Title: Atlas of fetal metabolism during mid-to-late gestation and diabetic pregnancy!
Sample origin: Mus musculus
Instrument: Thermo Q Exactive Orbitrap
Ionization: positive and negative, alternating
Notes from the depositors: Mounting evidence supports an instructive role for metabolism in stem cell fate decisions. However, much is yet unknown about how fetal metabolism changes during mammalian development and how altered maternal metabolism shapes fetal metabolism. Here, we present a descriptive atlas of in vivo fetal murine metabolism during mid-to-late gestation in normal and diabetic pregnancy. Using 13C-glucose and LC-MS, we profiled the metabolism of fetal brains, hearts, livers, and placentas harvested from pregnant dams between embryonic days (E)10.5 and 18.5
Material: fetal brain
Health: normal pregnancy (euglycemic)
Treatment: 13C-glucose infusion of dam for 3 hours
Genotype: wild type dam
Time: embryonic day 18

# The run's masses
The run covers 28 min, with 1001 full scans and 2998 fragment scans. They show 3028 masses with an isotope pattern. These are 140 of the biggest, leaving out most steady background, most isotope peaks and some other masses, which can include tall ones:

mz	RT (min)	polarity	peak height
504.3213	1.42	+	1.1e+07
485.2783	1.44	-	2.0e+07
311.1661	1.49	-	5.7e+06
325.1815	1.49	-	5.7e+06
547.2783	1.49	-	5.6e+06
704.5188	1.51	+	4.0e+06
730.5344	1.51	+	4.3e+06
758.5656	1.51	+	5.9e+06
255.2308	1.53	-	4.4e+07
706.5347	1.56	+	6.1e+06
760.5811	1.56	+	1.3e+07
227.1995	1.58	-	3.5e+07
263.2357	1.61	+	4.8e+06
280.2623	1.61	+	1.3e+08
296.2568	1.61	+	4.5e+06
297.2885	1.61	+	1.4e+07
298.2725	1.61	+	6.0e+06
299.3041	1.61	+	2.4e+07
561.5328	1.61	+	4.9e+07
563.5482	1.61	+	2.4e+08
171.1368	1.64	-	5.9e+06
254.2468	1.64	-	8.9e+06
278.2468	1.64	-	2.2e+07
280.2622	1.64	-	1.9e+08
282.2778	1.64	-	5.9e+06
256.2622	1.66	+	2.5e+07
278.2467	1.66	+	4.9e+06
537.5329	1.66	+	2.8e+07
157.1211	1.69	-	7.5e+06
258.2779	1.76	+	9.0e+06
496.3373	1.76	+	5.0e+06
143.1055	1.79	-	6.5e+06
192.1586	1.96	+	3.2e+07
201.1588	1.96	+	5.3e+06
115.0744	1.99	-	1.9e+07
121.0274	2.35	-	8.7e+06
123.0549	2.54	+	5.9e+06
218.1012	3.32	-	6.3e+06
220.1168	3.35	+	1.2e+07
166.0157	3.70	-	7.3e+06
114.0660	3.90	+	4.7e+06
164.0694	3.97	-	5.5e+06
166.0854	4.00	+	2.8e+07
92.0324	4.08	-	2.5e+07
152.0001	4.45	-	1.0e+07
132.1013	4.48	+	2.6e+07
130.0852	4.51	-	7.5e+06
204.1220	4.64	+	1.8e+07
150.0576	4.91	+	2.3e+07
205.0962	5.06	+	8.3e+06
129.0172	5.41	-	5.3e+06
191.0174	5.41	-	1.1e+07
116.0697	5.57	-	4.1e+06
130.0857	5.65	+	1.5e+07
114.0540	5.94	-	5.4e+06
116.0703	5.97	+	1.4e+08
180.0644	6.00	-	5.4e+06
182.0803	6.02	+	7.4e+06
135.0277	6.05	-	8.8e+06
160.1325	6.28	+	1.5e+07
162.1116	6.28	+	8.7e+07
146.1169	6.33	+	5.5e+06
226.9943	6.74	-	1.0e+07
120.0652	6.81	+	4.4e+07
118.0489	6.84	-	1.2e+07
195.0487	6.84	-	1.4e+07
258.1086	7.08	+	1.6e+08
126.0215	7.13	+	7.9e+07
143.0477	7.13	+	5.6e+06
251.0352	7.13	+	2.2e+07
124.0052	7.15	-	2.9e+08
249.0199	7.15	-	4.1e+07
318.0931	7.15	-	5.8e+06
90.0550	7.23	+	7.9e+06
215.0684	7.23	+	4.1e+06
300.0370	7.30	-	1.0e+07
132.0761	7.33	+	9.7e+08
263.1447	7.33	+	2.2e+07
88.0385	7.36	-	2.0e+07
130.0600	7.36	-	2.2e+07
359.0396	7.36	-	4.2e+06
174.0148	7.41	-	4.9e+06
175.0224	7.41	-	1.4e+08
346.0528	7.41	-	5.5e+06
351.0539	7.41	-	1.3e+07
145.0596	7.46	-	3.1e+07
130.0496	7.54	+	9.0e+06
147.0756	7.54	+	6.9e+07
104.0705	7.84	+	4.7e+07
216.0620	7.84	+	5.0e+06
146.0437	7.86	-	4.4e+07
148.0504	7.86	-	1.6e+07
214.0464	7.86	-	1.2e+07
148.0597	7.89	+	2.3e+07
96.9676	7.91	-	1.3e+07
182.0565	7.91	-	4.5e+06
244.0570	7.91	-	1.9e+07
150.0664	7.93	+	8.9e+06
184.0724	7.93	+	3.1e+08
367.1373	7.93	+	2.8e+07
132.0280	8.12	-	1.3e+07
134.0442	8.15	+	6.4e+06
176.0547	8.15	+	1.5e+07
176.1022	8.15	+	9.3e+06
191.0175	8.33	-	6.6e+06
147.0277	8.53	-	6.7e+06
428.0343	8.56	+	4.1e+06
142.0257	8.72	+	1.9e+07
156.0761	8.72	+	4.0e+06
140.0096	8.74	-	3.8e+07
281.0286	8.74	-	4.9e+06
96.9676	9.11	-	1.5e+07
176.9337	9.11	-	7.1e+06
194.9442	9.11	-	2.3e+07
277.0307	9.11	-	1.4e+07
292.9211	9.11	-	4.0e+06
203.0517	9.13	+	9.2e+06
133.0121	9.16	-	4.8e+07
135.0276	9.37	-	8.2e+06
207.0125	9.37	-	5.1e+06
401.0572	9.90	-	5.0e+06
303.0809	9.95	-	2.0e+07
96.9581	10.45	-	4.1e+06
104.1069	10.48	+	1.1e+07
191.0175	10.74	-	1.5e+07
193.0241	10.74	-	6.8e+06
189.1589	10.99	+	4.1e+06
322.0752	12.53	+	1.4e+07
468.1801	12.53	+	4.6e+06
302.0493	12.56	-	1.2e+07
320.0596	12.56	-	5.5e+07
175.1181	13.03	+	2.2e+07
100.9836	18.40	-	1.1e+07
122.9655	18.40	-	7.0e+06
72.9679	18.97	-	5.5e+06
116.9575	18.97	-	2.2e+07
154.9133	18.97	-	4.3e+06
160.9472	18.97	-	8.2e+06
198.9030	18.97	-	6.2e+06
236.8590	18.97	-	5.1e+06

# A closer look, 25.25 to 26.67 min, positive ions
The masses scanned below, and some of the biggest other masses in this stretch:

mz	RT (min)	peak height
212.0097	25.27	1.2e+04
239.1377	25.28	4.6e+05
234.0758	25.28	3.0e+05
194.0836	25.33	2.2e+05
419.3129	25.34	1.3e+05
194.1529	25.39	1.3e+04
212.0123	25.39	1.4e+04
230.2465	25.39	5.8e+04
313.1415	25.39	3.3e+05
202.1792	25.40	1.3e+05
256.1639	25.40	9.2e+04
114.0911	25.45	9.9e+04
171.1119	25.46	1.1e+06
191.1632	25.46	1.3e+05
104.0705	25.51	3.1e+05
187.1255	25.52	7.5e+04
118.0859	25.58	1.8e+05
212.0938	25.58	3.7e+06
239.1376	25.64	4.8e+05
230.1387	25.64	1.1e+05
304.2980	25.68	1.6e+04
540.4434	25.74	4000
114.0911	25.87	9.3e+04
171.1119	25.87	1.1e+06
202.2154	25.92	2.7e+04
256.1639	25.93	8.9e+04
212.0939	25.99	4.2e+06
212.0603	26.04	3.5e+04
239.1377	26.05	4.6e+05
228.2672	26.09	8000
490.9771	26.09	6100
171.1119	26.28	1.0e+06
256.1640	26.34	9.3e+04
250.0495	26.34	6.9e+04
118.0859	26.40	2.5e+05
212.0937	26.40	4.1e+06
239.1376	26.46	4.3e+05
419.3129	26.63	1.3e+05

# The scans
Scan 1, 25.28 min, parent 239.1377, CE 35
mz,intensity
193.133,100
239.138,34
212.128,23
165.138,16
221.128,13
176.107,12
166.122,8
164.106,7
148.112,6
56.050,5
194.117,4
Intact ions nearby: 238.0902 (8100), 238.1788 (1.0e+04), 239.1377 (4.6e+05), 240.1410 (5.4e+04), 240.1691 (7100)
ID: Ion formula C12H19N2O3+; adduct and structure open. (p = 0.98). Class: Carboxylic acids and derivatives.
Chance of each structure for C12H18N2O3 [M+H]+: O=C(O)C1C2CNCC(C2)C2CCCC(=O)N21, p=4% | 2-amino-6-(2-formyl-5-methylpyrrol-1-yl)hexanoic acid, Cc1ccc(C=O)n1CCCCC(N)C(=O)O (in silico), p=4% | O=C(O)C1CC2(CN1)CC1(CCCC1)NC2=O, p=3% | none of these, p=89%
Annotated peaks: 56.050 C3H6N+ (C9H13NO3 lost) | 148.112 C10H14N+ (C2H5NO3 lost) | 164.106 C10H14NO+ (C2H5NO2 lost) | 165.138 C10H17N2+ (C2H2O3 lost) | 166.122 C10H16NO+ (C2H3NO2 lost) | 176.107 C11H14NO+ (CH5NO2 lost) | 193.133 C11H17N2O+ (CH2O2 lost) | 194.117 C11H16NO2+ (CH3NO lost) | 212.128 C11H18NO3+ (HCN lost) | 221.128 C12H17N2O2+ (H2O lost) | 239.138 C12H19N2O3+ precursor

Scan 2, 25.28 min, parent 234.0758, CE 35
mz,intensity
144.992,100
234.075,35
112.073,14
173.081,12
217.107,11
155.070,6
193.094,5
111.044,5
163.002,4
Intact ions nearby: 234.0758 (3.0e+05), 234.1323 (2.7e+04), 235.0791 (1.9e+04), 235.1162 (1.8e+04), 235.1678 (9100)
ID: Tentatively C[N+](C)(CCO)CCCS(=O)(=O)[O-] (C7H17NO4S, [M+Na]+). (p = 0.59).
Chance of each structure for C7H17NO4S [M+Na]+: C[N+](C)(CCO)CCCS(=O)(=O)[O-], p=59% | none of these, p=41%
Annotated peaks: 111.044 C6H7O2+ | 112.073 C4H11NNaO+ (C3H6O3S lost) | 144.992 C3H6NaO3S+ (C4H11NO lost) | 234.075 C7H17NNaO4S+ precursor

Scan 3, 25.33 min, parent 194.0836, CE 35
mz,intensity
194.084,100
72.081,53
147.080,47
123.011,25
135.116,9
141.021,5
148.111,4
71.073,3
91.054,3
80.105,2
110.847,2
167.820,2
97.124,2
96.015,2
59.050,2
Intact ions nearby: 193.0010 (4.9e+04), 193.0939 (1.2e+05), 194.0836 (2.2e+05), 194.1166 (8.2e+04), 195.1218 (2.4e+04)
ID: Ion C7H16NO3S+, likely [M+H-H2O]+ of C7H17NO4S; structure open. A better scan would help confirm this. (p = 0.71).
Chance of each structure for C7H17NO4S [M+H-H2O]+: 3-[2-hydroxypropyl(methyl)amino]propane-1-sulfonic acid, CC(O)CN(C)CCCS(=O)(=O)O, p=32% | none of these, p=68%
Annotated peaks: 72.081 C4H10N+ (C3H6O3S lost) | 91.054 C7H7+ | 123.011 C3H7O3S+ (C4H9N lost) | 194.084 C7H16NO3S+ precursor

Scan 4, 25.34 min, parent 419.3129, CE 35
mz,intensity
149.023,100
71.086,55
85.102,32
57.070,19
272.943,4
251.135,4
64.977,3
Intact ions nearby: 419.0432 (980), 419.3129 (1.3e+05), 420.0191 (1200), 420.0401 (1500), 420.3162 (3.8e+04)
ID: Precursor ion composition C26H43O4+; no structure assigned.
Annotated peaks: 57.070 C4H9+ | 71.086 C5H11+ | 85.102 C6H13+ | 149.023 C8H5O3+

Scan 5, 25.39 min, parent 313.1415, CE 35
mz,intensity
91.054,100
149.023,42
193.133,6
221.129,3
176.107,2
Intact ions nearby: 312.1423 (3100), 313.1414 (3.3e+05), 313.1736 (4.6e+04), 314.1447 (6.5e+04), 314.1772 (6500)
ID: Likely Benzyl butyl phthalate, CCCCOC(=O)c1ccccc1C(=O)OCc1ccccc1 or a close isomer (C19H20O4, [M+H]+). (p = 0.86).
Annotated peaks: 91.054 C7H7+ | 149.023 C8H5O3+ (C11H16O lost)

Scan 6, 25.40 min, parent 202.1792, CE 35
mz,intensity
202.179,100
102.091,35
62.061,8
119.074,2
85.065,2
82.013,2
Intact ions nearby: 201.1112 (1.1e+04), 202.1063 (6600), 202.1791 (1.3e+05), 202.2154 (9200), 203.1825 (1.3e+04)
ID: [M+H]+ of C11H23NO2, probably 4-Hydroxy-1-(2-hydroxyethyl)-2,2,6,6-tetramethylpiperidine, CC1(C)CC(O)CC(C)(C)N1CCO. (p = 0.78).
Chance of each structure for C11H23NO2 [M+H]+: 4-Hydroxy-1-(2-hydroxyethyl)-2,2,6,6-tetramethylpiperidine, CC1(C)CC(O)CC(C)(C)N1CCO, p=78% | 1-(2-hydroxyethyl)-2,2,5,6-tetramethylpiperidin-4-ol, CC1C(O)CC(C)(C)N(CCO)C1C, p=4% | 1-(2-hydroxyethyl)-2,2,5,5-tetramethylpiperidin-4-ol, CC1(C)CN(CCO)C(C)(C)CC1O, p=4% | none of these, p=14%
Annotated peaks: 62.061 C2H8NO+ (C9H16O lost) | 85.065 C5H9O+ (C6H15NO lost) | 102.091 C5H12NO+ (C6H12O lost) | 202.179 C11H24NO2+ precursor

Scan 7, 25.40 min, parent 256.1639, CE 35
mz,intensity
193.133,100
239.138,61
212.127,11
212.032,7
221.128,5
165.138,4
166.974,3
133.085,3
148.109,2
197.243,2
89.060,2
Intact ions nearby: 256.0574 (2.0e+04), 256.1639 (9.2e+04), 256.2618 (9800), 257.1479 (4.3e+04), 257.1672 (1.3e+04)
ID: Ion C12H22N3O3+, likely [M+NH4]+ of C12H18N2O3; structure open. (p = 0.94).
Annotated peaks: 165.138 C10H17N2+ (C2H5NO3 lost) | 193.133 C11H17N2O+ (CH5NO2 lost) | 212.127 C11H18NO3+ (CH4N2 lost) | 221.128 C12H17N2O2+ (H2O + NH3 lost) | 239.138 C12H19N2O3+ (NH3 lost)

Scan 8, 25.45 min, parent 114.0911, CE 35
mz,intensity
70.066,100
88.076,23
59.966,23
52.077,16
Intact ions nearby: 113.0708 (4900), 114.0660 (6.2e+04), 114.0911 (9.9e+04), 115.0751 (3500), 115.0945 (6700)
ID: Ion formula C6H12NO+; adduct and structure open. (p = 0.96).
Chance of each structure for C6H11NO [M+H]+: 2,4,5-trimethyl-2,5-dihydro-1,3-oxazole, CC1=NC(C)OC1C, p=14% | none of these, p=86%
Annotated peaks: 70.066 C4H8N+ (C2H4O lost) | 88.076 C4H10NO+ (C2H2 lost)

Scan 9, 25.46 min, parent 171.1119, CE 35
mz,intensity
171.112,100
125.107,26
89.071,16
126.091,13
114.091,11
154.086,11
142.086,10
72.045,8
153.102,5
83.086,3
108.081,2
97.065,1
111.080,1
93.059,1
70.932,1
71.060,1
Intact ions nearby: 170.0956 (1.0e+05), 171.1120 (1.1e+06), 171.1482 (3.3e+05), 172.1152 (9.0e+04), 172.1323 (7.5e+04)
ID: Ion formula C8H15N2O2+; adduct and structure open. (p = 0.99).
Chance of each structure for C8H14N2O2 [M+H]+: 1,5-diazecane-2,6-dione, O=C1CCCCNC(=O)CCN1, p=10% | none of these, p=90%
Annotated peaks: 72.045 C3H6NO+ (C5H9NO lost) | 83.086 C6H11+ (C2H4N2O2 lost) | 89.071 C3H9N2O+ (C5H6O lost) | 108.081 C7H10N+ (CH5NO2 lost) | 114.091 C6H12NO+ (C2H3NO lost) | 125.107 C7H13N2+ (CH2O2 lost) | 126.091 C7H12NO+ (CH3NO lost) | 142.086 C7H12NO2+ (CH3N lost) | 153.102 C8H13N2O+ (H2O lost) | 154.086 C8H12NO2+ (NH3 lost) | 171.112 C8H15N2O2+ precursor

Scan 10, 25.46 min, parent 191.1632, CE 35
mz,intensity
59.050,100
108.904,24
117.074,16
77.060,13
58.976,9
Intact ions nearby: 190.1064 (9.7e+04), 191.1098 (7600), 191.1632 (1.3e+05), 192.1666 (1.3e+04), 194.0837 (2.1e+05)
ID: Ion C10H23O3+, likely [M+H]+ of C10H22O3; structure open. (p = 0.74).
Annotated peaks: 59.050 C3H7O+ (C7H16O2 lost) | 77.060 C3H9O2+ (C7H14O lost)

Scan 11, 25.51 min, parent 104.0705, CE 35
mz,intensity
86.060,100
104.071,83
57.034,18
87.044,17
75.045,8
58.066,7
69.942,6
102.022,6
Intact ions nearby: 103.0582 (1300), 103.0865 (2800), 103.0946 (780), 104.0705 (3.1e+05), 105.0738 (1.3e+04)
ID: Tentatively 3-aminoisobutanoic acid, CC(CN)C(=O)O (C4H9NO2, [M+H]+). (p = 0.61).
Chance of each structure for C4H9NO2 [M+H]+: 3-aminoisobutanoic acid, CC(CN)C(=O)O, p=61% | none of these, p=39%
Annotated peaks: 57.034 C3H5O+ (CH5NO lost) | 58.066 C3H8N+ (CH2O2 lost) | 75.045 C3H7O2+ (CH3N lost) | 86.060 C4H8NO+ (H2O lost) | 87.044 C4H7O2+ (NH3 lost) | 104.071 C4H10NO2+ precursor

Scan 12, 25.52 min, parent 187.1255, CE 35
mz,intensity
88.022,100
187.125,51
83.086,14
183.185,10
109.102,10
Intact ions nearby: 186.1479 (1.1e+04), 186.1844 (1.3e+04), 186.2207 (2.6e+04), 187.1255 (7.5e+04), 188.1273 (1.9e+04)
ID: Best ion formula, uncertain: C9H19N2S+. (p = 0.81).
Annotated peaks: 83.086 C6H11+ (C3H8N2S lost) | 88.022 C3H6NS+ (C6H13N lost) | 109.102 C8H13+ (CH6N2S lost) | 187.125 C9H19N2S+ precursor

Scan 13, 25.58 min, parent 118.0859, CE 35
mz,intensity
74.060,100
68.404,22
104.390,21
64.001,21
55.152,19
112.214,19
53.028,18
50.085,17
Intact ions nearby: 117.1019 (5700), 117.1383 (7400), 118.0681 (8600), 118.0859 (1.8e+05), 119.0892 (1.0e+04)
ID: Ion formula C5H12NO2+; adduct and structure open. Some main peaks are unassigned, so the spectrum may be mixed.

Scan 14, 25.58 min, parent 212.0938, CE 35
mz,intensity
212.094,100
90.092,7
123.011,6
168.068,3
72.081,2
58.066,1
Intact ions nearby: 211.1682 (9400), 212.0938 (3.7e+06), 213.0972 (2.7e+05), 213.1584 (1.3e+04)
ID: Ion formula C7H18NO4S+; adduct and structure open. (p = 1.00).
Annotated peaks: 58.066 C3H8N+ (C4H10O4S lost) | 72.081 C4H10N+ (C3H8O4S lost) | 90.092 C4H12NO+ (C3H6O3S lost) | 123.011 C3H7O3S+ (C4H11NO lost) | 168.068 C5H14NO3S+ (C2H4O lost) | 212.094 C7H18NO4S+ precursor

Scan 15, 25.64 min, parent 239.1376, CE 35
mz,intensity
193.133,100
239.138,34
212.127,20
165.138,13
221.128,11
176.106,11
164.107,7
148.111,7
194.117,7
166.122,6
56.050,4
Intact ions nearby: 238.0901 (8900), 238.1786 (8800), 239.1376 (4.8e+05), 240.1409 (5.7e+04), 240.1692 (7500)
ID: Ion formula C12H19N2O3+; adduct and structure open. (p = 0.98). Class: Carboxylic acids and derivatives.
Chance of each structure for C12H18N2O3 [M+H]+: O=C(O)C1C2CNCC(C2)C2CCCC(=O)N21, p=4% | 2-amino-6-(2-formyl-5-methylpyrrol-1-yl)hexanoic acid, Cc1ccc(C=O)n1CCCCC(N)C(=O)O (in silico), p=4% | O=C(O)C1CC2(CN1)CC1(CCCC1)NC2=O, p=3% | none of these, p=89%
Annotated peaks: 148.111 C10H14N+ (C2H5NO3 lost) | 164.107 C10H14NO+ (C2H5NO2 lost) | 165.138 C10H17N2+ (C2H2O3 lost) | 166.122 C10H16NO+ (C2H3NO2 lost) | 176.106 C11H14NO+ (CH5NO2 lost) | 193.133 C11H17N2O+ (CH2O2 lost) | 194.117 C11H16NO2+ (CH3NO lost) | 212.127 C11H18NO3+ (HCN lost) | 221.128 C12H17N2O2+ (H2O lost) | 239.138 C12H19N2O3+ precursor

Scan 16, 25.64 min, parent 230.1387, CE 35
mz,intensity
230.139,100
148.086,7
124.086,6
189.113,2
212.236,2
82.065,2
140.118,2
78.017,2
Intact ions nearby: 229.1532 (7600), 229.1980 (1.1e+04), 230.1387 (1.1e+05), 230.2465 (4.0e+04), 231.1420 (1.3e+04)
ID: Ion formula C12H16N5+; adduct and structure open. (p = 0.99).
Annotated peaks: 82.065 C5H8N+ (C7H8N4 lost) | 124.086 C6H10N3+ (C6H6N2 lost) | 148.086 C8H10N3+ (C4H6N2 lost) | 189.113 C10H13N4+ (C2H3N lost) | 230.139 C12H16N5+ precursor

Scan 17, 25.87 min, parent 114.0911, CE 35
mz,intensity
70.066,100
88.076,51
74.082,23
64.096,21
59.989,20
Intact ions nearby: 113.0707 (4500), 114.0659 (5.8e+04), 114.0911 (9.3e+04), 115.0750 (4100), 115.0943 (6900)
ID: Ion formula C6H12NO+; adduct and structure open. (p = 1.00).
Chance of each structure for C6H11NO [M+H]+: 2,4,5-trimethyl-2,5-dihydro-1,3-oxazole, CC1=NC(C)OC1C, p=14% | none of these, p=86%
Annotated peaks: 70.066 C4H8N+ (C2H4O lost) | 88.076 C4H10NO+ (C2H2 lost)

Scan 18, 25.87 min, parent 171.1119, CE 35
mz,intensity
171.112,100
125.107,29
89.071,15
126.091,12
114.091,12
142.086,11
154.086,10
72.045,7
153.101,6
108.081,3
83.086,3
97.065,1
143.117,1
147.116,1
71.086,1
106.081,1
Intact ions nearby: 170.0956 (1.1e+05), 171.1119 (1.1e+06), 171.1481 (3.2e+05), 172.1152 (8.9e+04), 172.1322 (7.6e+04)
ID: Ion formula C8H15N2O2+; adduct and structure open. (p = 0.99).
Chance of each structure for C8H14N2O2 [M+H]+: 1,5-diazecane-2,6-dione, O=C1CCCCNC(=O)CCN1, p=10% | none of these, p=90%
Annotated peaks: 72.045 C3H6NO+ (C5H9NO lost) | 83.086 C6H11+ (C2H4N2O2 lost) | 89.071 C3H9N2O+ (C5H6O lost) | 108.081 C7H10N+ (CH5NO2 lost) | 114.091 C6H12NO+ (C2H3NO lost) | 125.107 C7H13N2+ (CH2O2 lost) | 126.091 C7H12NO+ (CH3NO lost) | 142.086 C7H12NO2+ (CH3N lost) | 153.101 C8H13N2O+ (H2O lost) | 154.086 C8H12NO2+ (NH3 lost) | 171.112 C8H15N2O2+ precursor

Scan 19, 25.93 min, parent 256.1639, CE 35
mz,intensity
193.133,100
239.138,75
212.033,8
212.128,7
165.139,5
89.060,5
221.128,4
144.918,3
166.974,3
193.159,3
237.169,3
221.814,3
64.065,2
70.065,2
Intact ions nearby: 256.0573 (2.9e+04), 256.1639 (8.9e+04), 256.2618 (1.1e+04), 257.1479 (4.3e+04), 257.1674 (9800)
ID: Ion C12H22N3O3+, likely [M+NH4]+ of C12H18N2O3; structure open. (p = 0.94).
Annotated peaks: 165.139 C10H17N2+ (C2H5NO3 lost) | 193.133 C11H17N2O+ (CH5NO2 lost) | 212.128 C11H18NO3+ (CH4N2 lost) | 221.128 C12H17N2O2+ (H2O + NH3 lost) | 239.138 C12H19N2O3+ (NH3 lost)

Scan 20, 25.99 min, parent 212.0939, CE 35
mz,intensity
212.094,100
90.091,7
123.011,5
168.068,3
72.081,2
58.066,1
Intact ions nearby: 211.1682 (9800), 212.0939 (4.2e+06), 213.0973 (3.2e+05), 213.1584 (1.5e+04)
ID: Ion formula C7H18NO4S+; adduct and structure open. (p = 1.00).
Annotated peaks: 58.066 C3H8N+ (C4H10O4S lost) | 72.081 C4H10N+ (C3H8O4S lost) | 90.091 C4H12NO+ (C3H6O3S lost) | 123.011 C3H7O3S+ (C4H11NO lost) | 168.068 C5H14NO3S+ (C2H4O lost) | 212.094 C7H18NO4S+ precursor

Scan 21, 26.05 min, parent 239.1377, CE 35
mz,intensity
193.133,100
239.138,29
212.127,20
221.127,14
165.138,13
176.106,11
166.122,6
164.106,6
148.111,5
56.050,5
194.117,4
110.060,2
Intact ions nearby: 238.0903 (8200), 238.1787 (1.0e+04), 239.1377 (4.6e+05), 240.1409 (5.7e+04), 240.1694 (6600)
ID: Ion formula C12H19N2O3+; adduct and structure open. (p = 0.98). Class: Carboxylic acids and derivatives.
Chance of each structure for C12H18N2O3 [M+H]+: O=C(O)C1C2CNCC(C2)C2CCCC(=O)N21, p=4% | 2-amino-6-(2-formyl-5-methylpyrrol-1-yl)hexanoic acid, Cc1ccc(C=O)n1CCCCC(N)C(=O)O (in silico), p=4% | O=C(O)C1CC2(CN1)CC1(CCCC1)NC2=O, p=3% | none of these, p=89%
Annotated peaks: 56.050 C3H6N+ (C9H13NO3 lost) | 148.111 C10H14N+ (C2H5NO3 lost) | 164.106 C10H14NO+ (C2H5NO2 lost) | 165.138 C10H17N2+ (C2H2O3 lost) | 166.122 C10H16NO+ (C2H3NO2 lost) | 176.106 C11H14NO+ (CH5NO2 lost) | 193.133 C11H17N2O+ (CH2O2 lost) | 212.127 C11H18NO3+ (HCN lost) | 239.138 C12H19N2O3+ precursor

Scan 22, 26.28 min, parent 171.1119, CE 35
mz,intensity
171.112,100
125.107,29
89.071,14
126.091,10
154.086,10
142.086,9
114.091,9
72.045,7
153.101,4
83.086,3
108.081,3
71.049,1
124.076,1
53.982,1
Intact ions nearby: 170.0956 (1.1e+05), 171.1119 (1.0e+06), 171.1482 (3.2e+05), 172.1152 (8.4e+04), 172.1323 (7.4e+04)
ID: Ion formula C8H15N2O2+; adduct and structure open. (p = 0.99).
Chance of each structure for C8H14N2O2 [M+H]+: 1,5-diazecane-2,6-dione, O=C1CCCCNC(=O)CCN1, p=10% | none of these, p=90%
Annotated peaks: 72.045 C3H6NO+ (C5H9NO lost) | 83.086 C6H11+ (C2H4N2O2 lost) | 89.071 C3H9N2O+ (C5H6O lost) | 108.081 C7H10N+ (CH5NO2 lost) | 114.091 C6H12NO+ (C2H3NO lost) | 125.107 C7H13N2+ (CH2O2 lost) | 126.091 C7H12NO+ (CH3NO lost) | 142.086 C7H12NO2+ (CH3N lost) | 153.101 C8H13N2O+ (H2O lost) | 154.086 C8H12NO2+ (NH3 lost) | 171.112 C8H15N2O2+ precursor

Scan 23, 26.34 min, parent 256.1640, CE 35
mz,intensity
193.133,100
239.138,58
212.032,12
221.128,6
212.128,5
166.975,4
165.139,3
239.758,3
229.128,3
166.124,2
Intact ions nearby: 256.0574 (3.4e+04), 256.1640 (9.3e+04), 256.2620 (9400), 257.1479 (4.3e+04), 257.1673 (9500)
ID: Ion C12H22N3O3+, likely [M+NH4]+ of C12H18N2O3; structure open. (p = 0.94).
Annotated peaks: 193.133 C11H17N2O+ (CH5NO2 lost) | 212.128 C11H18NO3+ (CH4N2 lost) | 221.128 C12H17N2O2+ (H2O + NH3 lost) | 239.138 C12H19N2O3+ (NH3 lost)

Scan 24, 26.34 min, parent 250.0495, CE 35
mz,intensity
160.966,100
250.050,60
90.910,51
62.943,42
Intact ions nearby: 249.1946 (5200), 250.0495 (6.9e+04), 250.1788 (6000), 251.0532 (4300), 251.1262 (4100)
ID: Ion formula C7H17KNO4S+; adduct and structure open. Another ion of the same compound would help confirm this. (p = 0.97).
Annotated peaks: 160.966 C3H6KO3S+ (C4H11NO lost) | 250.050 C7H17KNO4S+ precursor

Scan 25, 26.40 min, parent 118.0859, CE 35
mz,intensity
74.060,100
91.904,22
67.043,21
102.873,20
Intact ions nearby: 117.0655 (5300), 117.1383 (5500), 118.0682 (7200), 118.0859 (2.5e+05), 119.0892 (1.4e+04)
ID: Ion formula C5H12NO2+; adduct and structure open. (p = 1.00).
Annotated peaks: 74.060 C3H8NO+ (C2H4O lost)

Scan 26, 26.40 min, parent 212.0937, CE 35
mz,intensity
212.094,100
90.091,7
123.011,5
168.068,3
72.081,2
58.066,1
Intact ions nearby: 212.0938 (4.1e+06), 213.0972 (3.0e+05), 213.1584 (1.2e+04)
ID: Ion formula C7H18NO4S+; adduct and structure open. (p = 1.00).
Annotated peaks: 58.066 C3H8N+ (C4H10O4S lost) | 72.081 C4H10N+ (C3H8O4S lost) | 90.091 C4H12NO+ (C3H6O3S lost) | 123.011 C3H7O3S+ (C4H11NO lost) | 168.068 C5H14NO3S+ (C2H4O lost) | 212.094 C7H18NO4S+ precursor

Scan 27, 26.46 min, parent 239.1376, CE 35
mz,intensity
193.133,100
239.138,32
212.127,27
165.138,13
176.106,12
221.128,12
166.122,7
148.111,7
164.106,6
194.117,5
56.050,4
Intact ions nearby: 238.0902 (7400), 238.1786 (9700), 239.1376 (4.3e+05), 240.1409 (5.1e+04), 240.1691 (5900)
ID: Ion formula C12H19N2O3+; adduct and structure open. (p = 0.98).
Chance of each structure for C12H18N2O3 [M+H]+: O=C(O)C1C2CNCC(C2)C2CCCC(=O)N21, p=4% | 2-amino-6-(2-formyl-5-methylpyrrol-1-yl)hexanoic acid, Cc1ccc(C=O)n1CCCCC(N)C(=O)O (in silico), p=4% | O=C(O)C1CC2(CN1)CC1(CCCC1)NC2=O, p=3% | none of these, p=89%
Annotated peaks: 56.050 C3H6N+ (C9H13NO3 lost) | 148.111 C10H14N+ (C2H5NO3 lost) | 164.106 C10H14NO+ (C2H5NO2 lost) | 165.138 C10H17N2+ (C2H2O3 lost) | 166.122 C10H16NO+ (C2H3NO2 lost) | 176.106 C11H14NO+ (CH5NO2 lost) | 193.133 C11H17N2O+ (CH2O2 lost) | 194.117 C11H16NO2+ (CH3NO lost) | 212.127 C11H18NO3+ (HCN lost) | 221.128 C12H17N2O2+ (H2O lost) | 239.138 C12H19N2O3+ precursor

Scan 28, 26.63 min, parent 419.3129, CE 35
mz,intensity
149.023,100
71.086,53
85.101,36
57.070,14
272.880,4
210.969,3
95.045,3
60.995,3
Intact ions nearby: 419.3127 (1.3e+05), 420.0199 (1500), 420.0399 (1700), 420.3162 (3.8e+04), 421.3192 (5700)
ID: Precursor ion composition C26H43O4+; no structure assigned.
Annotated peaks: 57.070 C4H9+ | 71.086 C5H11+ | 85.101 C6H13+ | 149.023 C8H5O3+

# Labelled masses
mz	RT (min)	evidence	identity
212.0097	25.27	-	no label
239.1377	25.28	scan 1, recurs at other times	C12H19N2O3+ (perhaps background, or a peak's tail)
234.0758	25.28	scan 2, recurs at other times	tentatively C[N+](C)(CCO)CCCS(=O)(=O)[O-], C7H17NO4S [M+Na]+, usually a lab contaminant (perhaps background, or a peak's tail)
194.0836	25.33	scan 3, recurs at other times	probably C7H17NO4S [M+H-H2O]+ (perhaps background, or a peak's tail)
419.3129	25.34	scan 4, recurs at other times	C26H43O4+ (perhaps background, or a peak's tail)
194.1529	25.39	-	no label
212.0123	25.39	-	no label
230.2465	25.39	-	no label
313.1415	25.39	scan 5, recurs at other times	likely Benzyl butyl phthalate or an isomer, C19H20O4 [M+H]+, usually a lab contaminant (perhaps background, or a peak's tail)
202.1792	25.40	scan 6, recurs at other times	likely 4-Hydroxy-1-(2-hydroxyethyl)-2,2,6,6-tetramethylpiperidine, C11H23NO2 [M+H]+, usually a lab contaminant (perhaps background, or a peak's tail)
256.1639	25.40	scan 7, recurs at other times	probably C12H18N2O3 [M+NH4]+ (perhaps background, or a peak's tail)
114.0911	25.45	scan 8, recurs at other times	C6H12NO+ (perhaps background, or a peak's tail)
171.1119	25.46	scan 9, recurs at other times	C8H15N2O2+ (perhaps background, or a peak's tail)
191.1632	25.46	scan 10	probably C10H22O3 [M+H]+
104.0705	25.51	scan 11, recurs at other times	tentatively 3-aminoisobutanoic acid, C4H9NO2 [M+H]+ (perhaps background, or a peak's tail)
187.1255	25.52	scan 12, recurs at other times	tentatively C9H19N2S+ (perhaps background, or a peak's tail)
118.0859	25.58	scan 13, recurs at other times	probably C5H12NO2+ (the spectrum may be mixed) (perhaps background, or a peak's tail)
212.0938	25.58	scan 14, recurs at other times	C7H18NO4S+ (perhaps background, or a peak's tail)
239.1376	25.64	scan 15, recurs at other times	C12H19N2O3+ (perhaps background, or a peak's tail)
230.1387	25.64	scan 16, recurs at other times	C12H16N5+ (perhaps background, or a peak's tail)
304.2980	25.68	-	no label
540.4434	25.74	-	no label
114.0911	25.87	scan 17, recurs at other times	C6H12NO+ (perhaps background, or a peak's tail)
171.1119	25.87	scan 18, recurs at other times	C8H15N2O2+ (perhaps background, or a peak's tail)
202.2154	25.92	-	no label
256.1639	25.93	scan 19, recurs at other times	probably C12H18N2O3 [M+NH4]+ (perhaps background, or a peak's tail)
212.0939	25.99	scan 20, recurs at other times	C7H18NO4S+ (perhaps background, or a peak's tail)
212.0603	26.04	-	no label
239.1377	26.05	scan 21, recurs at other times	C12H19N2O3+ (perhaps background, or a peak's tail)
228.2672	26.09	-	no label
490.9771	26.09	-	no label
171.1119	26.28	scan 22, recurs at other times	C8H15N2O2+ (perhaps background, or a peak's tail)
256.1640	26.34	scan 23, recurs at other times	probably C12H18N2O3 [M+NH4]+ (perhaps background, or a peak's tail)
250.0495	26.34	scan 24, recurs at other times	probably C7H17KNO4S+ (perhaps background, or a peak's tail)
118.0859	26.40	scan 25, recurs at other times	C5H12NO2+ (perhaps background, or a peak's tail)
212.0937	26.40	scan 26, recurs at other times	C7H18NO4S+ (perhaps background, or a peak's tail)
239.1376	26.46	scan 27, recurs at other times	C12H19N2O3+ (perhaps background, or a peak's tail)
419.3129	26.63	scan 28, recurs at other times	C26H43O4+ (perhaps background, or a peak's tail)